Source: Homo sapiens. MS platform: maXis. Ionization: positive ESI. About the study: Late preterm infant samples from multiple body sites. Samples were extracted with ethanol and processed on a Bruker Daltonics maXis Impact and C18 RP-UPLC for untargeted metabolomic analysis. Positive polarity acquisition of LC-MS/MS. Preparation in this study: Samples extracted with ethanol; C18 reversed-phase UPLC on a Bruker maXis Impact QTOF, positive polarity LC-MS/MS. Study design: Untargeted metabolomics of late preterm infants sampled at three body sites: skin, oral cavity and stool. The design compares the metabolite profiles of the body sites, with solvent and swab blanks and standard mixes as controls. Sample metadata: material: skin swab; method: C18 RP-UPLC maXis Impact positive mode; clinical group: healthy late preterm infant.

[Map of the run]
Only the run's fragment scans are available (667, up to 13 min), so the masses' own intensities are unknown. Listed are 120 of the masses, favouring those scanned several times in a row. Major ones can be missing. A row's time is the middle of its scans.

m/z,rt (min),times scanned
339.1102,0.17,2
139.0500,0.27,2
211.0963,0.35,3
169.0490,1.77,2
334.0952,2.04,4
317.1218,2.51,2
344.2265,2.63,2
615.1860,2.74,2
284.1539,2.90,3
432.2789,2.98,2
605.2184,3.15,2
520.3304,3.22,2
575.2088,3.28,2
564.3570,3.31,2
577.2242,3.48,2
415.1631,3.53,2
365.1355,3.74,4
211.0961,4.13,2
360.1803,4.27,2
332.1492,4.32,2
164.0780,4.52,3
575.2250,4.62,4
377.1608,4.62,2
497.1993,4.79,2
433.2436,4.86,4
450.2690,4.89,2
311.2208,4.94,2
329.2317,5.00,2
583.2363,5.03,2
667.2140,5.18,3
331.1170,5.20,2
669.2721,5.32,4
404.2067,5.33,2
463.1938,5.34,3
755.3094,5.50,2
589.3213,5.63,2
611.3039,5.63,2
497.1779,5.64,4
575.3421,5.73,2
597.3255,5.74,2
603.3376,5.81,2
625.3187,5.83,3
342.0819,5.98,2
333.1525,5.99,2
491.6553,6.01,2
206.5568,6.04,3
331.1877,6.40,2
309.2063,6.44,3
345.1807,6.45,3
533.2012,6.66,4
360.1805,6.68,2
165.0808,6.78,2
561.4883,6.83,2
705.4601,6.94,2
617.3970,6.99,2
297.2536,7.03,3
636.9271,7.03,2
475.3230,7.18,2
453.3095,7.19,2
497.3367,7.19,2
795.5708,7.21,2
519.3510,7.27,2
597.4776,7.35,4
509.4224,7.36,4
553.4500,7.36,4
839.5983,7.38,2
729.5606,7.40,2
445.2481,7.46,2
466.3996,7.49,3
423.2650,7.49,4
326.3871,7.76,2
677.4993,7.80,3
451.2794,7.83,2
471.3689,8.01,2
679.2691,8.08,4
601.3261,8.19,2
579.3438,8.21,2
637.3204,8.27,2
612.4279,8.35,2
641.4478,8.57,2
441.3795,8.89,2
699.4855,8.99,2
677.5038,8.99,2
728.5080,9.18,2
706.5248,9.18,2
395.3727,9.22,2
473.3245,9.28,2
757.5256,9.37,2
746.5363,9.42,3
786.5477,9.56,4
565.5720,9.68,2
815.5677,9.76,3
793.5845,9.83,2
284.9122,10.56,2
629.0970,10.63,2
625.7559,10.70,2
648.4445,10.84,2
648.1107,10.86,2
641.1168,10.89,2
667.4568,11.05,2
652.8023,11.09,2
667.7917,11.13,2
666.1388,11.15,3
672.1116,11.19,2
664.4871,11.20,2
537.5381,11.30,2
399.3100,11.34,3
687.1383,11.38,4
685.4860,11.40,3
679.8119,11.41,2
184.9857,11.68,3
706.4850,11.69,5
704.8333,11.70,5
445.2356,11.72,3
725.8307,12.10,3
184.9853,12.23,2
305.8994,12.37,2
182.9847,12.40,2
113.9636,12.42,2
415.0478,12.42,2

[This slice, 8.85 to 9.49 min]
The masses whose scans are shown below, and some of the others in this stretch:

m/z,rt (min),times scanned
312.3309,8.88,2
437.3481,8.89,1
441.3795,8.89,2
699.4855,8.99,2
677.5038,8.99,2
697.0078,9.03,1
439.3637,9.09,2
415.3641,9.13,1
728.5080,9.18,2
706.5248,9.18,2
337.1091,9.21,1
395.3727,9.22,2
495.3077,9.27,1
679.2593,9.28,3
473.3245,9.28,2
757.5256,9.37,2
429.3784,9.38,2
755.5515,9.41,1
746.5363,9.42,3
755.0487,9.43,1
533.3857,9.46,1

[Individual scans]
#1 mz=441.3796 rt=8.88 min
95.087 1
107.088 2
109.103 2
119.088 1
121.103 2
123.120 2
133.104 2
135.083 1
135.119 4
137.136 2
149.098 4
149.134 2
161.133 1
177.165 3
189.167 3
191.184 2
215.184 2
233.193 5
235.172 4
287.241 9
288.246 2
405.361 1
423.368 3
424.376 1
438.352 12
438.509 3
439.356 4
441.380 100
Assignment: Mass differences fit H2O to 423.368, 2 H2O to 405.361. By mass alone: 149.134 C11H17+, 135.119 C10H15+, 121.103 C9H13+, 109.103 C8H13+, 95.087 C7H11+.

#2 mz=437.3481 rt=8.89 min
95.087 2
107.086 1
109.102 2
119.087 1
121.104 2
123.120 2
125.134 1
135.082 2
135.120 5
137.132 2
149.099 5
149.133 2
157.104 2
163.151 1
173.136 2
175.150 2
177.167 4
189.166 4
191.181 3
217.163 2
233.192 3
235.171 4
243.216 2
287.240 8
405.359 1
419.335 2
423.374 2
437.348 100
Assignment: Mass differences fit H2O to 419.335. By mass alone: 125.134 C9H17+, 109.102 C8H13+, 107.086 C8H11+, 95.087 C7H11+.

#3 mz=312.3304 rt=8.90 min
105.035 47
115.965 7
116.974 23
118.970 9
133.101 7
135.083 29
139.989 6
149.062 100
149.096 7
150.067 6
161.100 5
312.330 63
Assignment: Composition C20H42NO+; not identified further. This scan alone may not settle the call. Much of the strong signal is not assigned to this ion.

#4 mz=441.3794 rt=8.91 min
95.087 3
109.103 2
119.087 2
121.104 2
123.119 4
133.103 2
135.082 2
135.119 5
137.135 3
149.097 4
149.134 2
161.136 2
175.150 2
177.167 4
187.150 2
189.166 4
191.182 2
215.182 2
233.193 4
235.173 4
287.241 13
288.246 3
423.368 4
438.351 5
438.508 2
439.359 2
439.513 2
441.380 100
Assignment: Mass differences fit H2O to 423.368. By mass alone: 149.134 C11H17+, 135.119 C10H15+, 123.119 C9H15+, 109.103 C8H13+, 95.087 C7H11+.

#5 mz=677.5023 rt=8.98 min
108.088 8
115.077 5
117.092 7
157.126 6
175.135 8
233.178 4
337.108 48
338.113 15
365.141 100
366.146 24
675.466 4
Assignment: Best ion formula, uncertain: C37H70N2NaO7+. This scan alone may not settle the call.

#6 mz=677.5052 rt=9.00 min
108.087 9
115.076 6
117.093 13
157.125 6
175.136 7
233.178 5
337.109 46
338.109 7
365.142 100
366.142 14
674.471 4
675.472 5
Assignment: Best ion formula, uncertain: C37H70N2NaO7+. This scan alone may not settle the call.

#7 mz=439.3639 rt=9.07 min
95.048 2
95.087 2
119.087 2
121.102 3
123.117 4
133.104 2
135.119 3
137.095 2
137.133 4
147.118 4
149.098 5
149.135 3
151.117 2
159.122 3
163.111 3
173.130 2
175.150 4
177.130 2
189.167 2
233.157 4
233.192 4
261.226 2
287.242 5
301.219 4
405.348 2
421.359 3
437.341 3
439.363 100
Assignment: By mass alone: 121.102 C9H13+, 95.087 C7H11+.

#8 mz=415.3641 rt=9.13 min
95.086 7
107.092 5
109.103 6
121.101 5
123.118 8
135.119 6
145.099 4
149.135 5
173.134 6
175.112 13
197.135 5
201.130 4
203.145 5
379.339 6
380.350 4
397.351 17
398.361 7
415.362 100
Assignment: Mass differences fit H2O to 397.351. By mass alone: 123.118 C9H15+, 109.103 C8H13+, 95.086 C7H11+.

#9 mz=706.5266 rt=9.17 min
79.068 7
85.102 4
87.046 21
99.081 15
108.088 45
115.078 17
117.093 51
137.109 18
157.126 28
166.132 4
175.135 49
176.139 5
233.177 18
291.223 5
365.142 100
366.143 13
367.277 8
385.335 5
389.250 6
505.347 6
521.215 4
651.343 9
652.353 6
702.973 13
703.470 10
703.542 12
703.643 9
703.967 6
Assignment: Best ion formula, uncertain: C41H73NO6P+. Another ion of the same compound would help confirm this.

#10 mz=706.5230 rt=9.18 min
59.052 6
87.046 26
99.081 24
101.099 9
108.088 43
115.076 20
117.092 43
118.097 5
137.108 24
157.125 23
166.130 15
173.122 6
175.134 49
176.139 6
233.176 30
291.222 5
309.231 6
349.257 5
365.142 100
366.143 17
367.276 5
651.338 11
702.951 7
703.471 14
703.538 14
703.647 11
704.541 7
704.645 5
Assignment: Best ion formula, uncertain: C41H73NO6P+. Another ion of the same compound would help confirm this.

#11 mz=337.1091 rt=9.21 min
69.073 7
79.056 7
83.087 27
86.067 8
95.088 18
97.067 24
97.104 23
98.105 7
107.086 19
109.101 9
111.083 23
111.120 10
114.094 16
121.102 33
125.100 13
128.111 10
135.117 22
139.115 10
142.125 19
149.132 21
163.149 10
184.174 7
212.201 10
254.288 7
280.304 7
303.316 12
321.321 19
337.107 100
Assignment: Best ion formula, uncertain: C18H18NaO5+. This scan alone may not settle the call.

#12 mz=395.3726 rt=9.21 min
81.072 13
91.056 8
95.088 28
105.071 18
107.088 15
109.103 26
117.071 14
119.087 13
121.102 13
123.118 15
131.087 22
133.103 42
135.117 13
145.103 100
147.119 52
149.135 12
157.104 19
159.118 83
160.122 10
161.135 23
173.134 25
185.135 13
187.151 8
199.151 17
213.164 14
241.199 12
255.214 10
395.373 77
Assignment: Best ion formula, uncertain: C29H47+. This scan alone may not settle the call.
Possible structures (probability):
- Ikshusterol, CCC(CCC(C)C1CCC2C3C(O)C=C4CC(O)CCC4(C)C3CCC12C)C(C)C as [M+H-2H2O]+ (13%)
- Stigmast-4-ene-3,6-diol, CCC(CCC(C)C1CCC2C3CC(O)C4=CC(O)CCC4(C)C3CCC12C)C(C)C as [M+H-2H2O]+ (3%)
- CCC(CCC(C)C1CCC2C3C=CC4=CC=CCC4(C)C3CCC12C)C(C)C as [M+H]+ (3%)
- something else (81%)
Annotated peaks:
- 91.056: C7H7+
- 105.071: C8H9+
- 109.103: C8H13+
- 117.071: C9H9+
- 119.087: C9H11+
- 121.102: C9H13+
- 123.118: C9H15+
- 131.087: C10H11+
- 133.103: C10H13+
- 135.117: C10H15+
- 145.103: C11H13+
- 147.119: C11H15+
- 159.118: C12H15+
- 173.134: C13H17+
- 185.135: C14H17+
- 199.151: C15H19+
- 213.164: C16H21+
- 255.214: C19H27+

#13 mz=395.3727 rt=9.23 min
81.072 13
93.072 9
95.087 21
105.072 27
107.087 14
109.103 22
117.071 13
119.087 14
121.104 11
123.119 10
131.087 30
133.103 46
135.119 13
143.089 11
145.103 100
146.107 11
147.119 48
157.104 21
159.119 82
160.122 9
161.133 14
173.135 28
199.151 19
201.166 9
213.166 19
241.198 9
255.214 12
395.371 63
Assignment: Best ion formula, uncertain: C29H47+. This scan alone may not settle the call.
Possible structures (probability):
- Ikshusterol, CCC(CCC(C)C1CCC2C3C(O)C=C4CC(O)CCC4(C)C3CCC12C)C(C)C as [M+H-2H2O]+ (13%)
- Stigmast-4-ene-3,6-diol, CCC(CCC(C)C1CCC2C3CC(O)C4=CC(O)CCC4(C)C3CCC12C)C(C)C as [M+H-2H2O]+ (3%)
- CCC(CCC(C)C1CCC2C3C=CC4=CC=CCC4(C)C3CCC12C)C(C)C as [M+H]+ (3%)
- something else (81%)
Annotated peaks:
- 81.072: C6H9+
- 95.087: C7H11+
- 105.072: C8H9+
- 107.087: C8H11+
- 109.103: C8H13+
- 117.071: C9H9+
- 119.087: C9H11+
- 123.119: C9H15+
- 131.087: C10H11+
- 133.103: C10H13+
- 135.119: C10H15+
- 145.103: C11H13+
- 147.119: C11H15+
- 159.119: C12H15+
- 161.133: C12H17+
- 201.166: C15H21+
- 213.166: C16H21+
- 241.198: C18H25+
- 255.214: C19H27+
- 395.371: precursor

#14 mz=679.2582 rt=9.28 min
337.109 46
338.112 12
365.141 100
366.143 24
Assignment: Tentative formulas, best first: C33H43O15+ 0.34; C31H44NaO15+ 0.19.

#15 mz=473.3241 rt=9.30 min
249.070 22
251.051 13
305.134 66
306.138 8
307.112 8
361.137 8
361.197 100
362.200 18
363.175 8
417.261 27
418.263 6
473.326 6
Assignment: Likely formula C29H45O3P ([M+H]+, ion C29H46O3P+). Class: Benzene and substituted derivatives. This scan alone may not settle the call.
Possible structures for C29H45O3P [M+H]+ (probability):
- CC(C)(C)c1ccc(OP(C)(=O)Oc2ccc(C(C)(C)C)cc2C(C)(C)C)c(C(C)(C)C)c1 (18%)
- bis(2,4-ditert-butylphenyl) methyl phosphite, COP(Oc1ccc(C(C)(C)C)cc1C(C)(C)C)Oc1ccc(C(C)(C)C)cc1C(C)(C)C (10%)
- Cc1cc(C(C)(C)C)c(OP(O)Oc2ccc(C(C)(C)C)cc2C(C)(C)C)c(C(C)(C)C)c1 (8%)
- something else (64%)
Annotated peaks:
- 305.134: C17H22O3P+
- 361.197: C21H30O3P+
- 417.261: C25H38O3P+ (loss of C4H8)

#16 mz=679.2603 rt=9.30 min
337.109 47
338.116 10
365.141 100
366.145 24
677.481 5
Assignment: Tentative formulas, best first: C33H43O15+ 0.38.

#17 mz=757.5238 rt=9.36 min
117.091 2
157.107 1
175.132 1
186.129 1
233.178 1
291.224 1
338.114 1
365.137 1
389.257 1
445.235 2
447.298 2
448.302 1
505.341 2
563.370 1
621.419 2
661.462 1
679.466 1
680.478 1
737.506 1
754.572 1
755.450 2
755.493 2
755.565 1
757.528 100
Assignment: Best ion formula, uncertain: C42H75N2NaO6P+. Another ion of the same compound would help confirm this.

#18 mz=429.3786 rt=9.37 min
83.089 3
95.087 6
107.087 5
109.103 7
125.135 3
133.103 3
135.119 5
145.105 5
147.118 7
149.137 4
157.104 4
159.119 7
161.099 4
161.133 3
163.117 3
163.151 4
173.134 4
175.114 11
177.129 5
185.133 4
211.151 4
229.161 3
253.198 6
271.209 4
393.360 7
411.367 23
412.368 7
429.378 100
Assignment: Composition C29H49O2+; not identified further. This scan alone may not settle the call.
Annotated peaks:
- 95.087: C7H11+
- 107.087: C8H11+
- 109.103: C8H13+
- 125.135: C9H17+
- 133.103: C10H13+
- 147.118: C11H15+
- 161.133: C12H17+
- 173.134: C13H17+
- 177.129: C12H17O+
- 185.133: C14H17+
- 211.151: C16H19+
- 229.161: C16H21O+
- 271.209: C19H27O+
- 411.367: C29H47O+ (loss of H2O)
- 429.378: precursor

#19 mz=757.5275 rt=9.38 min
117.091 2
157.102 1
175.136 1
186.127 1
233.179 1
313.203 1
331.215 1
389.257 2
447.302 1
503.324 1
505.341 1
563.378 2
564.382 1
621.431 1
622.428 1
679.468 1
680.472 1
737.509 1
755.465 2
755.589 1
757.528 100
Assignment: Best ion formula, uncertain: C42H75N2NaO6P+. Another ion of the same compound would help confirm this.
Annotated peaks:
- 117.091: C6H13O2+
- 157.102: C12H13+
- 757.528: precursor

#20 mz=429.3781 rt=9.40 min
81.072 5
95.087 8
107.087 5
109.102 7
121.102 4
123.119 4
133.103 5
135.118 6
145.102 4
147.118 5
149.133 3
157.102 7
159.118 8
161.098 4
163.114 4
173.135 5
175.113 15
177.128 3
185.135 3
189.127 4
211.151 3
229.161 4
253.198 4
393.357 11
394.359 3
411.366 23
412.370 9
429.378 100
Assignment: [M+H]+ of C29H48O2; a weak lead is CCC(CCC(C)C1CCC2C3C(=O)C=C4CC(O)CCC4(C)C3CCC12C)C(C)C or something close to it. Class: Steroids and steroid derivatives.
Possible structures for C29H48O2 [M+H]+ (probability):
- CCC(CCC(C)C1CCC2C3C(=O)C=C4CC(O)CCC4(C)C3CCC12C)C(C)C (35%)
- CCC(CCC(C)C1CCC2C3C(C=O)=C4CC(O)CCC4(C)C3CCC12C)C(C)C (7%)
- Stigmastane-3,6-dione, CCC(CCC(C)C1CCC2C3CC(=O)C4CC(=O)CCC4(C)C3CCC12C)C(C)C (5%)
- something else (53%)
Annotated peaks:
- 81.072: C6H9+
- 95.087: C7H11+
- 107.087: C8H11+
- 109.102: C8H13+
- 121.102: C9H13+
- 123.119: C9H15+
- 133.103: C10H13+
- 135.118: C10H15+
- 145.102: C11H13+
- 147.118: C11H15+
- 149.133: C11H17+
- 157.102: C12H13+
- 159.118: C12H15+
- 161.098: C11H13O+
- 163.114: C11H15O+
- 175.113: C12H15O+
- 177.128: C12H17O+
- 189.127: C13H17O+
- 211.151: C16H19+
- 229.161: C16H21O+
- 411.366: C29H47O+ (loss of H2O)
- 429.378: precursor

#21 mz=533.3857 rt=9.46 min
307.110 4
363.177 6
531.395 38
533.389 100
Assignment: Best ion formula, uncertain: C30H54NaO6+. Another ion of the same compound would help confirm this.

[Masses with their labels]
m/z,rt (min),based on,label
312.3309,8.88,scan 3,probably C20H42NO+ (the spectrum may be mixed)
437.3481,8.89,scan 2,not assigned
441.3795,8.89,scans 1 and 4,not assigned
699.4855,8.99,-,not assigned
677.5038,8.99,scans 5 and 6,tentatively C37H70N2NaO7+
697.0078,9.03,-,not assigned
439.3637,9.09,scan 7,not assigned
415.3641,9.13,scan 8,not assigned
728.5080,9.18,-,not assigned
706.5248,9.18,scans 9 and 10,tentatively C41H73NO6P+
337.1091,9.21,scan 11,tentatively C18H18NaO5+
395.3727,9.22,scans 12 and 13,tentatively C29H47+
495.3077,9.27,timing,probably [M+Na]+ of the molecule that gives 473.3245 (C29H45O3P)
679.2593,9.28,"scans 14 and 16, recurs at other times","not assigned (perhaps background, or a peak's tail)"
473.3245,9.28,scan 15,probably C29H45O3P [M+H]+
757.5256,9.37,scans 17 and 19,tentatively C42H75N2NaO6P+
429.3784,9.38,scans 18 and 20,"tentatively CCC(CCC(C)C1CCC2C3C(=O)C=C4CC(O)CCC4(C)C3CCC12C)C(C)C or an isomer, C29H48O2 [M+H]+"
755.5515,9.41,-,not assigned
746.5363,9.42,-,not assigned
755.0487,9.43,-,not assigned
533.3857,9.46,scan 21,tentatively C30H54NaO6+

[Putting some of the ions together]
- At 9.28 min, 2 masses probably come from one molecule, C29H45O3P: 473.3245 [M+H]+ and 495.3077 [M+Na]+.